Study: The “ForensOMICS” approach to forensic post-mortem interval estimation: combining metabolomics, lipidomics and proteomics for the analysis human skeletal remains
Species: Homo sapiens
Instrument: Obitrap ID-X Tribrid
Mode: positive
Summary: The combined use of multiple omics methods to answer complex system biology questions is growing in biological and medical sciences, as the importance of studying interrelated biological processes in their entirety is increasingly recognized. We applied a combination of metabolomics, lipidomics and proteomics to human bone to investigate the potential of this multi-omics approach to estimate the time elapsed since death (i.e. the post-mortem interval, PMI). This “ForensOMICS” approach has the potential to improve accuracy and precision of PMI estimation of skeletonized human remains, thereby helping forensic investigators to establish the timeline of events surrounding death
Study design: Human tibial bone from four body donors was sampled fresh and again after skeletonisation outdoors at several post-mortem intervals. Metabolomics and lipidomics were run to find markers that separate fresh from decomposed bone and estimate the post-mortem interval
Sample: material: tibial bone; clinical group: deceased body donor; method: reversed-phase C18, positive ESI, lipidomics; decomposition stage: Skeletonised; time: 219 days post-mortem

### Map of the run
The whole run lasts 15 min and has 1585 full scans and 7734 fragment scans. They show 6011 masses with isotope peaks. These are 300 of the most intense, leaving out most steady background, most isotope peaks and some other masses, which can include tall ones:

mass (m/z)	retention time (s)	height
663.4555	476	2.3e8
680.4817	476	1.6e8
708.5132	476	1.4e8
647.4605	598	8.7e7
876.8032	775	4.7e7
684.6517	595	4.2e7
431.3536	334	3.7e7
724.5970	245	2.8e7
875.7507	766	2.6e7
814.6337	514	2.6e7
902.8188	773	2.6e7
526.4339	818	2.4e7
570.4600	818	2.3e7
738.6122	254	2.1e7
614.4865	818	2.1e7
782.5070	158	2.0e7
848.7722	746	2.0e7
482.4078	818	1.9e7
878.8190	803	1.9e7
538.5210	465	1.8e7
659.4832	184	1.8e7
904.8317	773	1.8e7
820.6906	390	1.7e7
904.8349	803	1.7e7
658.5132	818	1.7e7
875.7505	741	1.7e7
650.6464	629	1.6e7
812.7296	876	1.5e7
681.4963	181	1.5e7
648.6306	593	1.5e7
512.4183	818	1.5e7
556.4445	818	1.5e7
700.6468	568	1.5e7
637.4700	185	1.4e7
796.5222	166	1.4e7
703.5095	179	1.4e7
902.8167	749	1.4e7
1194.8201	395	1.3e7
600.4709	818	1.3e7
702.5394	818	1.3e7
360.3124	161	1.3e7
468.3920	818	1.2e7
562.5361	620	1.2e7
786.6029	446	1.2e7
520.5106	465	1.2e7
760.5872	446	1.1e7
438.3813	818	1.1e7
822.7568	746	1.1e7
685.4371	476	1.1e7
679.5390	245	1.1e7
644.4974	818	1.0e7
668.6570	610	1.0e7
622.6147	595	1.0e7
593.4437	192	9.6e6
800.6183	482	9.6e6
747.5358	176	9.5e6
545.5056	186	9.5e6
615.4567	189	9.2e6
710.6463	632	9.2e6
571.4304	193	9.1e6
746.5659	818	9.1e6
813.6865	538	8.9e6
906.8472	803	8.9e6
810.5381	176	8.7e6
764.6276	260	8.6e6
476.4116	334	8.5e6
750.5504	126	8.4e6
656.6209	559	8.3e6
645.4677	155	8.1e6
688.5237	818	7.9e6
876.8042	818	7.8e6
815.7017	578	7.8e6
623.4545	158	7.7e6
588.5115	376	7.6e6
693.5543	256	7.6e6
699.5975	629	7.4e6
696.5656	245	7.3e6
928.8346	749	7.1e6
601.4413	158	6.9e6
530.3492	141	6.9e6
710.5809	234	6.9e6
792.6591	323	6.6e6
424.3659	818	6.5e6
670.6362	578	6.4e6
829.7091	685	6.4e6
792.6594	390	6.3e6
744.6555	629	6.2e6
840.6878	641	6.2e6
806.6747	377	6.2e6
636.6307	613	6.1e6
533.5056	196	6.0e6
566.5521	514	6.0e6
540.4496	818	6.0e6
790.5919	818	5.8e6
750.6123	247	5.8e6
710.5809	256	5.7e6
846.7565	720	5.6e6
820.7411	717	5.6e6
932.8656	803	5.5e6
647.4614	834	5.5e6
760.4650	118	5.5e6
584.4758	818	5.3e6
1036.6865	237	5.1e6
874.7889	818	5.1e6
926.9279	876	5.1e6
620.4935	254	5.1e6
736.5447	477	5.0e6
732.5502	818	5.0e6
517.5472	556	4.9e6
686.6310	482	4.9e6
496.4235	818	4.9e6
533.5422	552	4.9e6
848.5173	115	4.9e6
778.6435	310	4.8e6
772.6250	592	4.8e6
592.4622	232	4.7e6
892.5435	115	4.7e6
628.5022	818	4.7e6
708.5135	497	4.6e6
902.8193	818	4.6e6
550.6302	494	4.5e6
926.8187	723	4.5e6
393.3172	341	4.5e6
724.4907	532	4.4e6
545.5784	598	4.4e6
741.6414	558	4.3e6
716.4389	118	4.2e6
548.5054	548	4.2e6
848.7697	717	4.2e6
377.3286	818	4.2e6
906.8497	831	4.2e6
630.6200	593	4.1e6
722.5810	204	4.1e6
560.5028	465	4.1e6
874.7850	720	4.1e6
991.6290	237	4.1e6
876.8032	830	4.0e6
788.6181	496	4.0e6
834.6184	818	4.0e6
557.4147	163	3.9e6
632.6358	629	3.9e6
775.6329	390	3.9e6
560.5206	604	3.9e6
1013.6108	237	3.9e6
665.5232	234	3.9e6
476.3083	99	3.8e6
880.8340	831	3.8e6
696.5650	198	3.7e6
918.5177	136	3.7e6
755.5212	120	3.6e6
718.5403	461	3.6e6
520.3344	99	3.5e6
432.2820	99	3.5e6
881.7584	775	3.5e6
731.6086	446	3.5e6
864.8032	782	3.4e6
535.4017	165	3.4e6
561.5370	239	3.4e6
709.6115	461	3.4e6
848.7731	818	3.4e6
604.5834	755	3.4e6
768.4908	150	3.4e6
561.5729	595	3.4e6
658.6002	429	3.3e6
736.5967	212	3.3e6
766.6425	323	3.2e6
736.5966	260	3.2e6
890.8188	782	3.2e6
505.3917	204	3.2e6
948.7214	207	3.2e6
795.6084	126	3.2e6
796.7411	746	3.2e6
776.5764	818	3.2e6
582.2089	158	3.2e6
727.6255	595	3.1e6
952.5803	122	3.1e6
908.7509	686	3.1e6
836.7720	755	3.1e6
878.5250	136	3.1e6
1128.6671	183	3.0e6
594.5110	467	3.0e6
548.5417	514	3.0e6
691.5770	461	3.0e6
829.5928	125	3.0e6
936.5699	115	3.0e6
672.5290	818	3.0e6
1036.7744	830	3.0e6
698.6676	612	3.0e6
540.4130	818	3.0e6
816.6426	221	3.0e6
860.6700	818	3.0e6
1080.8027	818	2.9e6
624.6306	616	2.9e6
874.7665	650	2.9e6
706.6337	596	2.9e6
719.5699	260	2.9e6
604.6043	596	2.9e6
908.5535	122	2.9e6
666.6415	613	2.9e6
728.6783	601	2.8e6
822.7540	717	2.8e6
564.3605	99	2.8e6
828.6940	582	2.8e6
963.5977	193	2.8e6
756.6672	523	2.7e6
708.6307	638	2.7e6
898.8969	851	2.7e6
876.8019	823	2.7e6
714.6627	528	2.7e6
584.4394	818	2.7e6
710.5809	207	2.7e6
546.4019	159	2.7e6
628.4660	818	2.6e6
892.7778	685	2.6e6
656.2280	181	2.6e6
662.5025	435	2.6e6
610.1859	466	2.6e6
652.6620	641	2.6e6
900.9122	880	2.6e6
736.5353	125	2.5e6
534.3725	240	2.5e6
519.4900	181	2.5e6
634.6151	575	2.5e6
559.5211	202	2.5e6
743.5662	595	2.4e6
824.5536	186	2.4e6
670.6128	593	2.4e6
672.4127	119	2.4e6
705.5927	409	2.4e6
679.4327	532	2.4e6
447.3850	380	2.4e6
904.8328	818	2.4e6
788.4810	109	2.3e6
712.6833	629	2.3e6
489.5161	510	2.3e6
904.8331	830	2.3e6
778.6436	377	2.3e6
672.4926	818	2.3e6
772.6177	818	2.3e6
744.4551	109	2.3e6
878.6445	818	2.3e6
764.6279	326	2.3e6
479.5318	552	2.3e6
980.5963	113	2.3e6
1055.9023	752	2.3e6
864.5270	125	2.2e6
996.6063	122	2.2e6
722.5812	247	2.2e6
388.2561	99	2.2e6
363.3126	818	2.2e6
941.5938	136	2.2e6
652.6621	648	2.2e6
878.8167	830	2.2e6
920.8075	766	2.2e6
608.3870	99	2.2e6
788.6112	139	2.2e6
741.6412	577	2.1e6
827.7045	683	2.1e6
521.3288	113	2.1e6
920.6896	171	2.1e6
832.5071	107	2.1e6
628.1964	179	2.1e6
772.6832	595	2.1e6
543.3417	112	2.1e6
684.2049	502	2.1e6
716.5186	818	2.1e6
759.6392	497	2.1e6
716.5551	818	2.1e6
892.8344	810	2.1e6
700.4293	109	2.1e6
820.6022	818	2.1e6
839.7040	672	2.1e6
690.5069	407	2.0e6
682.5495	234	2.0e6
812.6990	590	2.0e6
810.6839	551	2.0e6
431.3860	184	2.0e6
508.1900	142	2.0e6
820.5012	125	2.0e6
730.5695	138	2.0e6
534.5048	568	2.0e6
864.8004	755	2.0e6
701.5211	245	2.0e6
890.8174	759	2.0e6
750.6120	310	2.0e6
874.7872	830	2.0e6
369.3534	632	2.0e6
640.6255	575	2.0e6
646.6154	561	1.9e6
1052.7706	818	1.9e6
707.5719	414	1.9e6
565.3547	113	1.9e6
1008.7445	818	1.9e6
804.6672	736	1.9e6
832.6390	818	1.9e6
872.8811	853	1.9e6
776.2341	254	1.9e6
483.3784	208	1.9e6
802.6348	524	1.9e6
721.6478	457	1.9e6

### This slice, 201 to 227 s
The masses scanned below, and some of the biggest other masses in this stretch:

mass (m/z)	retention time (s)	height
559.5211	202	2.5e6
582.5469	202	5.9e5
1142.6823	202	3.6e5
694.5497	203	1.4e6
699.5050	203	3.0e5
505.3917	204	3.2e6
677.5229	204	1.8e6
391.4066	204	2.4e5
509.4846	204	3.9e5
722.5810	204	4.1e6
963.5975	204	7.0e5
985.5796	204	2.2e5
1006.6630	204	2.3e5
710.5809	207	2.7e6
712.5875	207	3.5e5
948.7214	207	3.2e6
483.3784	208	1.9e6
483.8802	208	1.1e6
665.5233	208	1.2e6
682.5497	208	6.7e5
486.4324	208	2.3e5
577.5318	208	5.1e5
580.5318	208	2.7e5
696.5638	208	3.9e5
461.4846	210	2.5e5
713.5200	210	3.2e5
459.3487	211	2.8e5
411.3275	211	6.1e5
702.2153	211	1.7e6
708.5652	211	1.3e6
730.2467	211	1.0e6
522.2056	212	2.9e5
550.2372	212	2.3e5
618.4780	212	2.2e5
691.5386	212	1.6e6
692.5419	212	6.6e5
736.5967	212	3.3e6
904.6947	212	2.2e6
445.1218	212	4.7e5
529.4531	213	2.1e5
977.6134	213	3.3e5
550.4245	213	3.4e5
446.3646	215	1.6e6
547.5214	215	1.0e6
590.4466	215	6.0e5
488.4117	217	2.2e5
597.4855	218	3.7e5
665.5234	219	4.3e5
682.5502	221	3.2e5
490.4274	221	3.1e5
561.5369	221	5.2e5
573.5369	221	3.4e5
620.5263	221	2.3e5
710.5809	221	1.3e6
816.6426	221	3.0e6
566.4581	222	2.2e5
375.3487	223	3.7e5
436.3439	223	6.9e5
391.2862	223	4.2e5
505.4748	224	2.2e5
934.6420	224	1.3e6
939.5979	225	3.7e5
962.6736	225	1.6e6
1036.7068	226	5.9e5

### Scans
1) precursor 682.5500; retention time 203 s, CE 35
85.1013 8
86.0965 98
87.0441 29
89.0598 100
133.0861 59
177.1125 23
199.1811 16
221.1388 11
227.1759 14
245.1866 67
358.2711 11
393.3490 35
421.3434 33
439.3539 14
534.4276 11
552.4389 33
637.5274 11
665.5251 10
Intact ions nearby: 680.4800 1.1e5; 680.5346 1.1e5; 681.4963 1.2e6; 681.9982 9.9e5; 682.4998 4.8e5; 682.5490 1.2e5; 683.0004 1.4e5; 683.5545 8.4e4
C37H72N5O6+; most likely C37H68N4O6 as [M+NH4]+. No structure assigned. Confidence 0.92.
Annotated peaks: 85.1013 C6H13+ | 86.0965 C5H12N+ | 87.0441 C4H7O2+ | 199.1811 C11H23N2O+ | 227.1759 C12H23N2O2+ | 245.1866 C12H25N2O3+ | 358.2711 C18H36N3O4+ | 393.3490 C24H45N2O2+ | 421.3434 C25H45N2O3+ | 439.3539 C25H47N2O4+ | 534.4276 C31H56N3O4+ | 637.5274 C36H69N4O5+

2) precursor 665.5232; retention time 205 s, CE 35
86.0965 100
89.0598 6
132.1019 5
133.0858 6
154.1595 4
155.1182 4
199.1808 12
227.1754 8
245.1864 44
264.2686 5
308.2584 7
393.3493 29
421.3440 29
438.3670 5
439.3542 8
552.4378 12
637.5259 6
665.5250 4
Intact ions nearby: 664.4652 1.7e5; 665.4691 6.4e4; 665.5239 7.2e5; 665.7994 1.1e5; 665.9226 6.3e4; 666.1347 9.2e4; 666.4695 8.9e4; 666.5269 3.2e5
Comes out with scan 1, and together they fit one molecule, C37H68N4O6, as [M+NH4]+ there and [M+H]+ here. The ion is then C37H69N4O6+.
Annotated peaks: 86.0965 C5H12N+ | 132.1019 C6H14NO2+ | 154.1595 C10H20N+ | 199.1808 C11H23N2O+ | 227.1754 C12H23N2O2+ | 245.1864 C12H25N2O3+ | 264.2686 C18H34N+ | 308.2584 C19H34NO2+ | 393.3493 C24H45N2O2+ | 421.3440 C25H45N2O3+ | 439.3542 C25H47N2O4+ | 552.4378 C31H58N3O5+ | 637.5259 C36H69N4O5+ | 665.5250 C37H69N4O6+ (precursor)

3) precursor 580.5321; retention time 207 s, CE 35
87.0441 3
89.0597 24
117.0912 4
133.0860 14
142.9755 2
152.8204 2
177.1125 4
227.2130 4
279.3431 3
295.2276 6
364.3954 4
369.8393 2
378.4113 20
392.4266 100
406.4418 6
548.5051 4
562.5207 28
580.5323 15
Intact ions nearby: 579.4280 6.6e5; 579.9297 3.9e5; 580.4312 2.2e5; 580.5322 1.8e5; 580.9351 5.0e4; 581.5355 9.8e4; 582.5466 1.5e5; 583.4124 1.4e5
Best ion formula, uncertain: C36H70NO4+. Confidence 0.60. The spectrum may be mixed.
Annotated peaks: 295.2276 C18H31O3+ | 392.4266 C27H54N+ | 406.4418 C28H56N+ | 548.5051 C35H66NO3+ | 562.5207 C36H68NO3+ | 580.5323 C36H70NO4+ (precursor)

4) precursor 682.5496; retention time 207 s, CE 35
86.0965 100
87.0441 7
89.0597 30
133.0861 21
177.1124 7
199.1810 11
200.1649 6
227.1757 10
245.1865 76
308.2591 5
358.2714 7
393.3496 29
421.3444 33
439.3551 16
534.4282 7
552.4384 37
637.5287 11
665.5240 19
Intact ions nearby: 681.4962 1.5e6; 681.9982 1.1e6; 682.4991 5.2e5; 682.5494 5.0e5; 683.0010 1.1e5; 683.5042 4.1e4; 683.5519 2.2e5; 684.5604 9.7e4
C37H72N5O6+; most likely C37H68N4O6 as [M+NH4]+. No structure assigned. Confidence 0.92.
Annotated peaks: 86.0965 C5H12N+ | 87.0441 C4H7O2+ | 199.1810 C11H23N2O+ | 200.1649 C11H22NO2+ | 227.1757 C12H23N2O2+ | 245.1865 C12H25N2O3+ | 308.2591 C19H34NO2+ | 358.2714 C18H36N3O4+ | 421.3444 C25H45N2O3+ | 439.3551 C25H47N2O4+ | 534.4282 C31H56N3O4+ | 552.4384 C31H58N3O5+ | 637.5287 C36H69N4O5+ | 665.5240 C37H69N4O6+

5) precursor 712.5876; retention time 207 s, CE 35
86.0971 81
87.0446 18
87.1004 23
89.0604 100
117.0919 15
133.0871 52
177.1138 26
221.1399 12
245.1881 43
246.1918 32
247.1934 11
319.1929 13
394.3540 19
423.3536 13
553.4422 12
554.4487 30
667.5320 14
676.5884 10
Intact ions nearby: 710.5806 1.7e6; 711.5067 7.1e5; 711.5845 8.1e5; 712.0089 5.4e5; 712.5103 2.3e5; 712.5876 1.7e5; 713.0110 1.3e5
Small ions: 89.0604 C4H9O2+, 87.0446 C4H7O2+, 86.0971 C5H12N+. Commonly read as 89.0604 (polyethylene glycol unit), 86.0971 (leucine or isoleucine immonium), though other structures fit. The spectrum may be mixed.

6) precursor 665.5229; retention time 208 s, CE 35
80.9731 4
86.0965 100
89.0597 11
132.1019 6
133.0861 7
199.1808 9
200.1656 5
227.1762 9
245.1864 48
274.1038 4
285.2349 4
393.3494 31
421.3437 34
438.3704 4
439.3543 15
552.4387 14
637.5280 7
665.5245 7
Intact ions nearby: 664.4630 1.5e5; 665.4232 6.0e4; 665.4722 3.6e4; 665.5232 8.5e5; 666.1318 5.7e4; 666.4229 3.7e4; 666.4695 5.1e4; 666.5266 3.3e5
Elutes with scan 1, and the two masses fit one molecule, C37H68N4O6, as [M+NH4]+ there and [M+H]+ here. That would make the ion C37H69N4O6+.
Annotated peaks: 86.0965 C5H12N+ | 132.1019 C6H14NO2+ | 199.1808 C11H23N2O+ | 200.1656 C11H22NO2+ | 227.1762 C12H23N2O2+ | 245.1864 C12H25N2O3+ | 421.3437 C25H45N2O3+ | 438.3704 C25H48N3O3+ | 439.3543 C25H47N2O4+ | 552.4387 C31H58N3O5+ | 637.5280 C36H69N4O5+ | 665.5245 C37H69N4O6+ (precursor)

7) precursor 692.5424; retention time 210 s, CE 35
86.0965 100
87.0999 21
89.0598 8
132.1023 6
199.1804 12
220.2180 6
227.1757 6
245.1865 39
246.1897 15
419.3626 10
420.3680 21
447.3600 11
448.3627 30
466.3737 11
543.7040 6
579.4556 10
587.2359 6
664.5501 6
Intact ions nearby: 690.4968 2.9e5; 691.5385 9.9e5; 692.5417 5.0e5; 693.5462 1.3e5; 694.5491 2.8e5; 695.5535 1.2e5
Best ion formula, uncertain: C39H71N4O6+. The selected precursor is its M+1 isotope peak. Confidence 0.75.

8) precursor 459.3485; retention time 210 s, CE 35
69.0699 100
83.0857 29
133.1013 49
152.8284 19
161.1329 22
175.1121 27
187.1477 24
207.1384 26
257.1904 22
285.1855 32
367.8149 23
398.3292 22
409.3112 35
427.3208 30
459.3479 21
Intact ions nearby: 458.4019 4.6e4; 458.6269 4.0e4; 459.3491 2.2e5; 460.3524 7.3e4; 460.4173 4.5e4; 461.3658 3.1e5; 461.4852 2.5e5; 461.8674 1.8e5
Best ion formula, uncertain: C29H47O4+. Confidence 0.55.
Possible structures for C29H46O4 [M+H]+ (probability): Tigogenin acetate, CC(=O)OC1CCC2(C)C(CCC3C2CCC2(C)C3CC3OC4(CCC(C)CO4)C(C)C32)C1 0.29 | CC1CCC2(OC1)OC1CC3C4CCC5CC6(CCC5(C)C4CCC3(C)C1C2C)OCCO6 0.06 | CC(=O)OC1CC2(C)C(CC3OC4(CCC(C)CO4)C(C)C32)C2CCC3CCCCC3(C)C12 0.03 | none of these 0.62
Annotated peaks: 69.0699 C5H9+ | 83.0857 C6H11+ | 161.1329 C12H17+ | 175.1121 C12H15O+ | 187.1477 C14H19+ | 207.1384 C13H19O2+ | 257.1904 C18H25O+ | 285.1855 C19H25O2+ | 409.3112 C28H41O2+ | 427.3208 C28H43O3+ | 459.3479 C29H47O4+ (precursor)

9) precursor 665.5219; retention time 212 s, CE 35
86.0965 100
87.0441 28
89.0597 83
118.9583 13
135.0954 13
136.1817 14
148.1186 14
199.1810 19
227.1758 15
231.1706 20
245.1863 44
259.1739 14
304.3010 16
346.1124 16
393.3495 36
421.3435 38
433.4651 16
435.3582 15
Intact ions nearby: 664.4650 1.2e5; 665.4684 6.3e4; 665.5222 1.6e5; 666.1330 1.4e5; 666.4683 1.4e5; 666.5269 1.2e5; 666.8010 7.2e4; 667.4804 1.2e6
Appears at about the same time as scan 1, and the two masses fit one molecule, C37H68N4O6, as [M+NH4]+ there and [M+H]+ here. The ion is then C37H69N4O6+.
Annotated peaks: 86.0965 C5H12N+ | 87.0441 C4H7O2+ | 199.1810 C11H23N2O+ | 227.1758 C12H23N2O2+ | 231.1706 C11H23N2O3+ | 245.1863 C12H25N2O3+ | 304.3010 C21H38N+ | 421.3435 C25H45N2O3+ | 435.3582 C26H47N2O3+

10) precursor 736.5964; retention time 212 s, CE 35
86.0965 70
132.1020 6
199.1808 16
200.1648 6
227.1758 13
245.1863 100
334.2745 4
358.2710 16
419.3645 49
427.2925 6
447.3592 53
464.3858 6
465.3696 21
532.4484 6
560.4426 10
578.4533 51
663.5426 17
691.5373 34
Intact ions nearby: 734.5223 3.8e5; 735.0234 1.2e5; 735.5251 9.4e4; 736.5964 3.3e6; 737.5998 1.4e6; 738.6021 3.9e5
Neutral losses: C2H7N to 691.5373. Small ions: 132.1020 C6H14NO2+, 86.0965 C5H12N+. Commonly read as 86.0965 (leucine or isoleucine immonium), though other structures fit.

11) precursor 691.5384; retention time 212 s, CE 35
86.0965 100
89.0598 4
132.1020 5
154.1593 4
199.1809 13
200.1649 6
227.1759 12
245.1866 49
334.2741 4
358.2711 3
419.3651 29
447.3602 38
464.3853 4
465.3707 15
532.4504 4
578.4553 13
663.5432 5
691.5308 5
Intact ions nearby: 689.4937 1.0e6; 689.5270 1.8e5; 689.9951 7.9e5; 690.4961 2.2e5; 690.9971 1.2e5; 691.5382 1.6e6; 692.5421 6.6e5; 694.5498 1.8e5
Best ion formula, uncertain: C39H71N4O6+. Confidence 0.76.
Annotated peaks: 86.0965 C5H12N+ | 132.1020 C6H14NO2+ | 154.1593 C10H20N+ | 199.1809 C11H23N2O+ | 200.1649 C11H22NO2+ | 227.1759 C12H23N2O2+ | 245.1866 C12H25N2O3+ | 419.3651 C26H47N2O2+ | 447.3602 C27H47N2O3+ | 464.3853 C27H50N3O3+ | 465.3707 C27H49N2O4+ | 532.4504 C37H58NO+ | 663.5432 C38H71N4O5+ | 691.5308 C39H71N4O6+ (precursor)

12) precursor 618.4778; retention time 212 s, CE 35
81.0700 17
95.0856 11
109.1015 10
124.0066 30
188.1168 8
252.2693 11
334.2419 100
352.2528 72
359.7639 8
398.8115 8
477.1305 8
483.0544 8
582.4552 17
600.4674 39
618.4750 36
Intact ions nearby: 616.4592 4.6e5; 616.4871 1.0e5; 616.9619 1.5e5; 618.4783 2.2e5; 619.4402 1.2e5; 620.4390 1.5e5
[M+H]+ of C34H67NO6S; a weak lead is CCCCCCCCCCCC=CCCCCCCC(O)C(=O)NC(CS(=O)(=O)O)C(O)CCCCCCCCCC or something close to it. Confidence 0.52. Likely class: Fatty Acyls.
Annotated peaks: 81.0700 C6H9+ | 95.0856 C7H11+ | 109.1015 C8H13+ | 124.0066 C2H6NO3S+ | 252.2693 C17H34N+ | 334.2419 C17H36NO3S+ | 352.2528 C17H38NO4S+ | 582.4552 C34H64NO4S+ | 600.4674 C34H66NO5S+ | 618.4750 C34H68NO6S+ (precursor)

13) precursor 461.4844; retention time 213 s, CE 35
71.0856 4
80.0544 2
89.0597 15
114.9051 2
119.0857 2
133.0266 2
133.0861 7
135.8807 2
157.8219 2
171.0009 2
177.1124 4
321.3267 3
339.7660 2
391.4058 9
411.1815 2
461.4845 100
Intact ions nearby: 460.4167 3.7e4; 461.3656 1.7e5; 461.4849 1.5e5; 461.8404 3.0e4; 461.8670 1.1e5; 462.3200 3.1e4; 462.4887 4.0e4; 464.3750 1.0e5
Small ions: 119.0857 C9H11+, 89.0597 C4H9O2+, 71.0856 C5H11+. Commonly read as 89.0597 (polyethylene glycol unit), though other structures fit. The spectrum may be mixed.

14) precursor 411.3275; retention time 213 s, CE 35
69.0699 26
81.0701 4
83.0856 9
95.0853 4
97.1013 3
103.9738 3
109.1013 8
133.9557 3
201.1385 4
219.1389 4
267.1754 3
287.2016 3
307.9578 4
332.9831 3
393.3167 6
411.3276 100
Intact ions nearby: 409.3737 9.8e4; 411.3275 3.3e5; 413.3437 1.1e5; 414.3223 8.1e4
Best ion formula, uncertain: C28H43O2+. Confidence 0.55.
Annotated peaks: 69.0699 C5H9+ | 81.0701 C6H9+ | 83.0856 C6H11+ | 95.0853 C7H11+ | 97.1013 C7H13+ | 109.1013 C8H13+ | 219.1389 C14H19O2+ | 267.1754 C19H23O+ | 287.2016 C19H27O2+ | 393.3167 C28H41O+ | 411.3276 C28H43O2+ (precursor)

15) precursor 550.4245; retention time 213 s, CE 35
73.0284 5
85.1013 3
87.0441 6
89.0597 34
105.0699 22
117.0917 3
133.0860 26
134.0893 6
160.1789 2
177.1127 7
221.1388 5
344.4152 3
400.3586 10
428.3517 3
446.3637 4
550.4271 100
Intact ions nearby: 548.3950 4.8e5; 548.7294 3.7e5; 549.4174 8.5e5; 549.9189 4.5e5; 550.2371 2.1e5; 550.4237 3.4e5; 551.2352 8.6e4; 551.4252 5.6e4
Candidate ion formulas, none certain: C29H61NO6P+, score 0.82. Top candidate: [M+H]+ of C29H60NO6P. Under C29H61NO6P+: assigned ions: 446.3637 C28H48NO3+, 428.3517 C28H46NO2+, 400.3586 C27H46NO+, 117.0917 C6H13O2+, 105.0699 C8H9+, 87.0441 C4H7O2+, 85.1013 C6H13+, 73.0284 C3H5O2+. The spectrum may be mixed.

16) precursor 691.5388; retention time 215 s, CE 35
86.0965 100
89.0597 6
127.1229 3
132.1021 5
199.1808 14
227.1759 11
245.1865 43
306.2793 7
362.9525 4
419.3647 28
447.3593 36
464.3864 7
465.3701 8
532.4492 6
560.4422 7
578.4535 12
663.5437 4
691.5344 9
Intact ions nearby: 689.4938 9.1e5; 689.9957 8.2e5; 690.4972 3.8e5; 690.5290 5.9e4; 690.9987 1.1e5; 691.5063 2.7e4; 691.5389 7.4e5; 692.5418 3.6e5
Best ion formula, uncertain: C39H71N4O6+. Confidence 0.76.
Annotated peaks: 86.0965 C5H12N+ | 132.1021 C6H14NO2+ | 199.1808 C11H23N2O+ | 227.1759 C12H23N2O2+ | 245.1865 C12H25N2O3+ | 306.2793 C20H36NO+ | 419.3647 C26H47N2O2+ | 447.3593 C27H47N2O3+ | 465.3701 C27H49N2O4+ | 560.4422 C33H58N3O4+ | 578.4535 C33H60N3O5+ | 691.5344 C39H71N4O6+ (precursor)

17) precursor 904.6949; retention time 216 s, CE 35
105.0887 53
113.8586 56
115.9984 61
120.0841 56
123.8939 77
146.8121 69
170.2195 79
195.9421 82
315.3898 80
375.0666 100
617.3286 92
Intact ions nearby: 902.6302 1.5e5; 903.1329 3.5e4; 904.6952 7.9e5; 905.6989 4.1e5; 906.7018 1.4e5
Best ion formula, uncertain: C46H98NO15+. A better scan would help confirm this. Much of the strong signal is not assigned to this ion.

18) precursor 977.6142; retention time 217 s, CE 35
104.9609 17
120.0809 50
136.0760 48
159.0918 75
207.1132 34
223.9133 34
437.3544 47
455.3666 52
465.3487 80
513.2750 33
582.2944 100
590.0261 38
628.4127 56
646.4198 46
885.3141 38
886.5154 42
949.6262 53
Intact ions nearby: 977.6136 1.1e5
Small ions: 159.0918 C10H11N2+, 136.0760 C8H10NO+, 120.0809 C8H10N+. Commonly read as 159.0918 (tryptophan immonium), 136.0760 (tyrosine immonium), 120.0809 (phenylalanine immonium), though other structures fit.

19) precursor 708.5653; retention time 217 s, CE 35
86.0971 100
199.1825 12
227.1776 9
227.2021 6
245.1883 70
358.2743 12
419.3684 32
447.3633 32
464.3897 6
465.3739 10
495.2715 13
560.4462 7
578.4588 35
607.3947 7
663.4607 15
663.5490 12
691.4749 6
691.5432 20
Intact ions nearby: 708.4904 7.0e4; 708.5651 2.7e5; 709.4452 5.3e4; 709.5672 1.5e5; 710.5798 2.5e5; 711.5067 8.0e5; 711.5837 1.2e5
Comes out with scan 11, and together they fit one molecule, C39H70N4O6, as [M+H]+ there and [M+NH4]+ here. So this ion is probably C39H74N5O6+.
Annotated peaks: 86.0971 C5H12N+ | 245.1883 C15H23N3+• | 358.2743 C23H36NO2+

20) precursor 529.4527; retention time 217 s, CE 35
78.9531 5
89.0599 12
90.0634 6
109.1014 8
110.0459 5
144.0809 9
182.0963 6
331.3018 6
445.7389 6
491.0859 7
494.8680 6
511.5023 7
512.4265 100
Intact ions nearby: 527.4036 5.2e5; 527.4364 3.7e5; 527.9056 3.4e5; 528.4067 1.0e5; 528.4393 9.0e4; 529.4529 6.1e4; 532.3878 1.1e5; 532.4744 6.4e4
Candidate ion formulas, none certain: C37H57N2+, score 0.91. Under C37H57N2+: peaks explained: 512.4265 C37H54N+, 182.0963 C13H12N+, 144.0809 C10H10N+, 109.1014 C8H13+. Neutral losses: NH3 to 512.4265.

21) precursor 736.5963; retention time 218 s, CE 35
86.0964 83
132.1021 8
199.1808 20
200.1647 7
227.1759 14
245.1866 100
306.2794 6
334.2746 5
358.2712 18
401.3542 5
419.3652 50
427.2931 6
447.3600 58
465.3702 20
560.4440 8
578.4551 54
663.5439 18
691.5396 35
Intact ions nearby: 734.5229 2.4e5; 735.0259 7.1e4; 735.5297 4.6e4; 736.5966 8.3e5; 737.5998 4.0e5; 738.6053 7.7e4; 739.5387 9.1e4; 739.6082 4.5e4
Small ions: 132.1021 C6H14NO2+, 86.0964 C5H12N+. Commonly read as 86.0964 (leucine or isoleucine immonium), though other structures fit.

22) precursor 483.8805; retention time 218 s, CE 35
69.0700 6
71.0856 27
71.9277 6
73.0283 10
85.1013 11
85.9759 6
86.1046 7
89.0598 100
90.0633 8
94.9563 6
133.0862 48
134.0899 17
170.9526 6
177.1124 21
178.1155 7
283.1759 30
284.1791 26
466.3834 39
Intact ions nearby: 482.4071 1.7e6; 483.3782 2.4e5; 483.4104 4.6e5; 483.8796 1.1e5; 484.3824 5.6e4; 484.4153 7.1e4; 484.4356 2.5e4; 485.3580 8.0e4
Small ions: 89.0598 C4H9O2+, 85.1013 C6H13+, 73.0283 C3H5O2+, 71.0856 C5H11+, 69.0700 C5H9+. Commonly read as 89.0598 (polyethylene glycol unit), though other structures fit. The spectrum may be mixed.

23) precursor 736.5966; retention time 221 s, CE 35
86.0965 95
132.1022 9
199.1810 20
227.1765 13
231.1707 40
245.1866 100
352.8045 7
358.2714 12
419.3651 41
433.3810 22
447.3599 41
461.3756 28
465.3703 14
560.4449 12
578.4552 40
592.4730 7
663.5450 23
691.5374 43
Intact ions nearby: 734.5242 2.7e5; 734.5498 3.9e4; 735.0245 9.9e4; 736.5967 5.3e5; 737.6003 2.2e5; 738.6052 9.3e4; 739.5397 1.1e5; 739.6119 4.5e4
Neutral losses: C2H7N to 691.5374. Small ions: 132.1022 C6H14NO2+, 86.0965 C5H12N+. Commonly read as 86.0965 (leucine or isoleucine immonium), though other structures fit.

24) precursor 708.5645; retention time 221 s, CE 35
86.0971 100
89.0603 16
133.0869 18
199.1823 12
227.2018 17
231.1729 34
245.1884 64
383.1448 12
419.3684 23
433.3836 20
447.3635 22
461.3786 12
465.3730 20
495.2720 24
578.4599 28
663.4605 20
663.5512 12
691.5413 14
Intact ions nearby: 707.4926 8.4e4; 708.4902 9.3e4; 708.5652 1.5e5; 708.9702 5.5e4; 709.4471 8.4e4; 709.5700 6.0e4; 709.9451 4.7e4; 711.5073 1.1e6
Appears at about the same time as scan 11, and together they fit one molecule, C39H70N4O6, as [M+H]+ there and [M+NH4]+ here. The ion is then C39H74N5O6+.
Annotated peaks: 86.0971 C5H12N+ | 227.2018 C14H27O2+ | 231.1729 C14H21N3+• | 245.1884 C15H23N3+•

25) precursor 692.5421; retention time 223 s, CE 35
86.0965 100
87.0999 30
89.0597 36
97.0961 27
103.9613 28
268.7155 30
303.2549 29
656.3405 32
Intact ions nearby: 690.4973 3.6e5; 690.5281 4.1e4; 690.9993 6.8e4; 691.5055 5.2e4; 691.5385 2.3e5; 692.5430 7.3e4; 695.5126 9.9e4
Best ion formula, uncertain: C39H71N4O6+. The selected precursor is its M+1 isotope peak. Confidence 0.64.

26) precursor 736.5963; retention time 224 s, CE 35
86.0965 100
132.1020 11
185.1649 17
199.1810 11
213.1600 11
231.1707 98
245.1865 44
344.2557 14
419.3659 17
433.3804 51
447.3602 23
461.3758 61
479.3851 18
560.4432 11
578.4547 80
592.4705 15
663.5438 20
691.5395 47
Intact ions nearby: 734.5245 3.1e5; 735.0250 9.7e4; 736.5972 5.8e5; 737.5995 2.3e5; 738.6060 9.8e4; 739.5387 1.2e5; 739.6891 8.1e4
Small ions: 132.1020 C6H14NO2+, 86.0965 C5H12N+. Commonly read as 86.0965 (leucine or isoleucine immonium), though other structures fit.

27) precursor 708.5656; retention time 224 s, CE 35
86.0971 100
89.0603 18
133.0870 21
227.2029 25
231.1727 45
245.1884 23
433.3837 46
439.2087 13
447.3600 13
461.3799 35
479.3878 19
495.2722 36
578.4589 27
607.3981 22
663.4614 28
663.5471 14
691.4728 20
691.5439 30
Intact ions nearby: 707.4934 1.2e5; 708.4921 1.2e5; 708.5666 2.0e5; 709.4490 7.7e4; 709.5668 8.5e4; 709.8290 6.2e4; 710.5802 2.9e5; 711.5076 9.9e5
This mass peaks at the same time as that of scan 11, and together they fit one molecule, C39H70N4O6, as [M+H]+ there and [M+NH4]+ here. That would make the ion C39H74N5O6+.

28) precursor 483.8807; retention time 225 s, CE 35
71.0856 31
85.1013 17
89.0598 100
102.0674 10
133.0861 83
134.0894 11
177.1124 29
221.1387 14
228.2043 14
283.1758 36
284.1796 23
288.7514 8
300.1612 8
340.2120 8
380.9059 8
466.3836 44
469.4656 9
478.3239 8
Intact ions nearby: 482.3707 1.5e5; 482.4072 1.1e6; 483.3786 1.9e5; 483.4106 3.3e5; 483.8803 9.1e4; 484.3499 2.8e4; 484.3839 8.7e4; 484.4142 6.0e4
Small ions: 89.0598 C4H9O2+, 85.1013 C6H13+, 71.0856 C5H11+. Commonly read as 89.0598 (polyethylene glycol unit), though other structures fit. The spectrum may be mixed.

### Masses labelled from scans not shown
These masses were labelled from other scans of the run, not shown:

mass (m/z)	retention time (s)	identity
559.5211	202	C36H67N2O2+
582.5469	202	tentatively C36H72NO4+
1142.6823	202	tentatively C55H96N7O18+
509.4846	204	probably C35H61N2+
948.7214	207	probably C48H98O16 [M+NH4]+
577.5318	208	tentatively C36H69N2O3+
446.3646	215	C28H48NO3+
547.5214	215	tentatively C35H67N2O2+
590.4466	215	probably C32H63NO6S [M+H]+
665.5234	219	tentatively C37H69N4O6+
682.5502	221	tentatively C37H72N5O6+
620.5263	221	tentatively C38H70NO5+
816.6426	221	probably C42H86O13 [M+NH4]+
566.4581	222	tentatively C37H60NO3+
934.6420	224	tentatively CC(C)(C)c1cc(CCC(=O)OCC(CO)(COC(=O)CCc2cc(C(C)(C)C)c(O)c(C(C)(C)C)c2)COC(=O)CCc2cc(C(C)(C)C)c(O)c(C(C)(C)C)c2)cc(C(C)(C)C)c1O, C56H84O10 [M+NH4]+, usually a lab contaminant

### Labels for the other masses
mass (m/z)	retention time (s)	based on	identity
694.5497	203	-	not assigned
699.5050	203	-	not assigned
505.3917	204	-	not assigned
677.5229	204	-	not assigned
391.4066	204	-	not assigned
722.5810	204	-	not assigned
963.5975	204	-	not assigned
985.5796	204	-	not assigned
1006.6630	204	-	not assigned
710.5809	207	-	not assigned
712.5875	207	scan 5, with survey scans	probably an isotope peak of 710.5809
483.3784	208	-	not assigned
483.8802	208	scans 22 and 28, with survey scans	probably an isotope peak of 483.3784
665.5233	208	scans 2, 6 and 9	probably C37H68N4O6 [M+H]+
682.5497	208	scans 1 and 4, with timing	probably [M+NH4]+ of the molecule that gives 665.5233 (C37H68N4O6)
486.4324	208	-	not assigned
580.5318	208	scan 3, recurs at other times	tentatively C36H70NO4+ (the spectrum may be mixed) (perhaps background, or a peak's tail)
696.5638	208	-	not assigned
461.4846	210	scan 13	not assigned
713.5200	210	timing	probably [M+Na]+ of the molecule that gives 691.5386 (tentatively C39H70N4O6)
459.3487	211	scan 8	tentatively C29H47O4+
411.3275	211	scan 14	tentatively C28H43O2+
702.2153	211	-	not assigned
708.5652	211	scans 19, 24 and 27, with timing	probably [M+NH4]+ of the molecule that gives 691.5386 (tentatively C39H70N4O6)
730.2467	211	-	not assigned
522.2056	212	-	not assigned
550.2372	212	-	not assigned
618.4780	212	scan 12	tentatively CCCCCCCCCCCC=CCCCCCCC(O)C(=O)NC(CS(=O)(=O)O)C(O)CCCCCCCCCC or an isomer, C34H67NO6S [M+H]+
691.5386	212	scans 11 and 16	tentatively C39H71N4O6+, which with 713.5200 and 708.5652 fits [M+H]+ of C39H70N4O6
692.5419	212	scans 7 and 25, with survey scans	probably an isotope peak of 691.5386
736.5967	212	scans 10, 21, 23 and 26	not assigned
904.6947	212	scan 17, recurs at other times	tentatively C46H98NO15+ (the spectrum may be mixed) (perhaps background, or a peak's tail)
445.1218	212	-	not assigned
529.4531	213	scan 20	not assigned
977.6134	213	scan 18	not assigned
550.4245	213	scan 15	not assigned
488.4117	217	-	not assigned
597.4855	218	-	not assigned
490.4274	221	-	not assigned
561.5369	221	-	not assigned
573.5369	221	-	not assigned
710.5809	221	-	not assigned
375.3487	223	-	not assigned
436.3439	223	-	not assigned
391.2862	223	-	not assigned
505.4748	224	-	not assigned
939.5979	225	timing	probably [M+Na]+ of the molecule that gives 934.6420 (C56H84O10), usually a lab contaminant
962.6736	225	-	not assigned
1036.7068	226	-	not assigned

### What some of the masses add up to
- At 208 s, 2 masses probably come from one molecule, C37H68N4O6: 665.5233 [M+H]+ and 682.5497 [M+NH4]+.
- At 212 s, 3 masses probably come from one molecule, C39H70N4O6: 691.5386 [M+H]+, 713.5200 [M+Na]+ and 708.5652 [M+NH4]+.
- At 224 s, 2 masses probably come from one molecule, tentatively CC(C)(C)c1cc(CCC(=O)OCC(CO)(COC(=O)CCc2cc(C(C)(C)C)c(O)c(C(C)(C)C)c2)COC(=O)CCc2cc(C(C)(C)C)c(O)c(C(C)(C)C)c2)cc(C(C)(C)C)c1O (C56H84O10), usually a lab contaminant: 934.6420 [M+NH4]+ and 939.5979 [M+Na]+.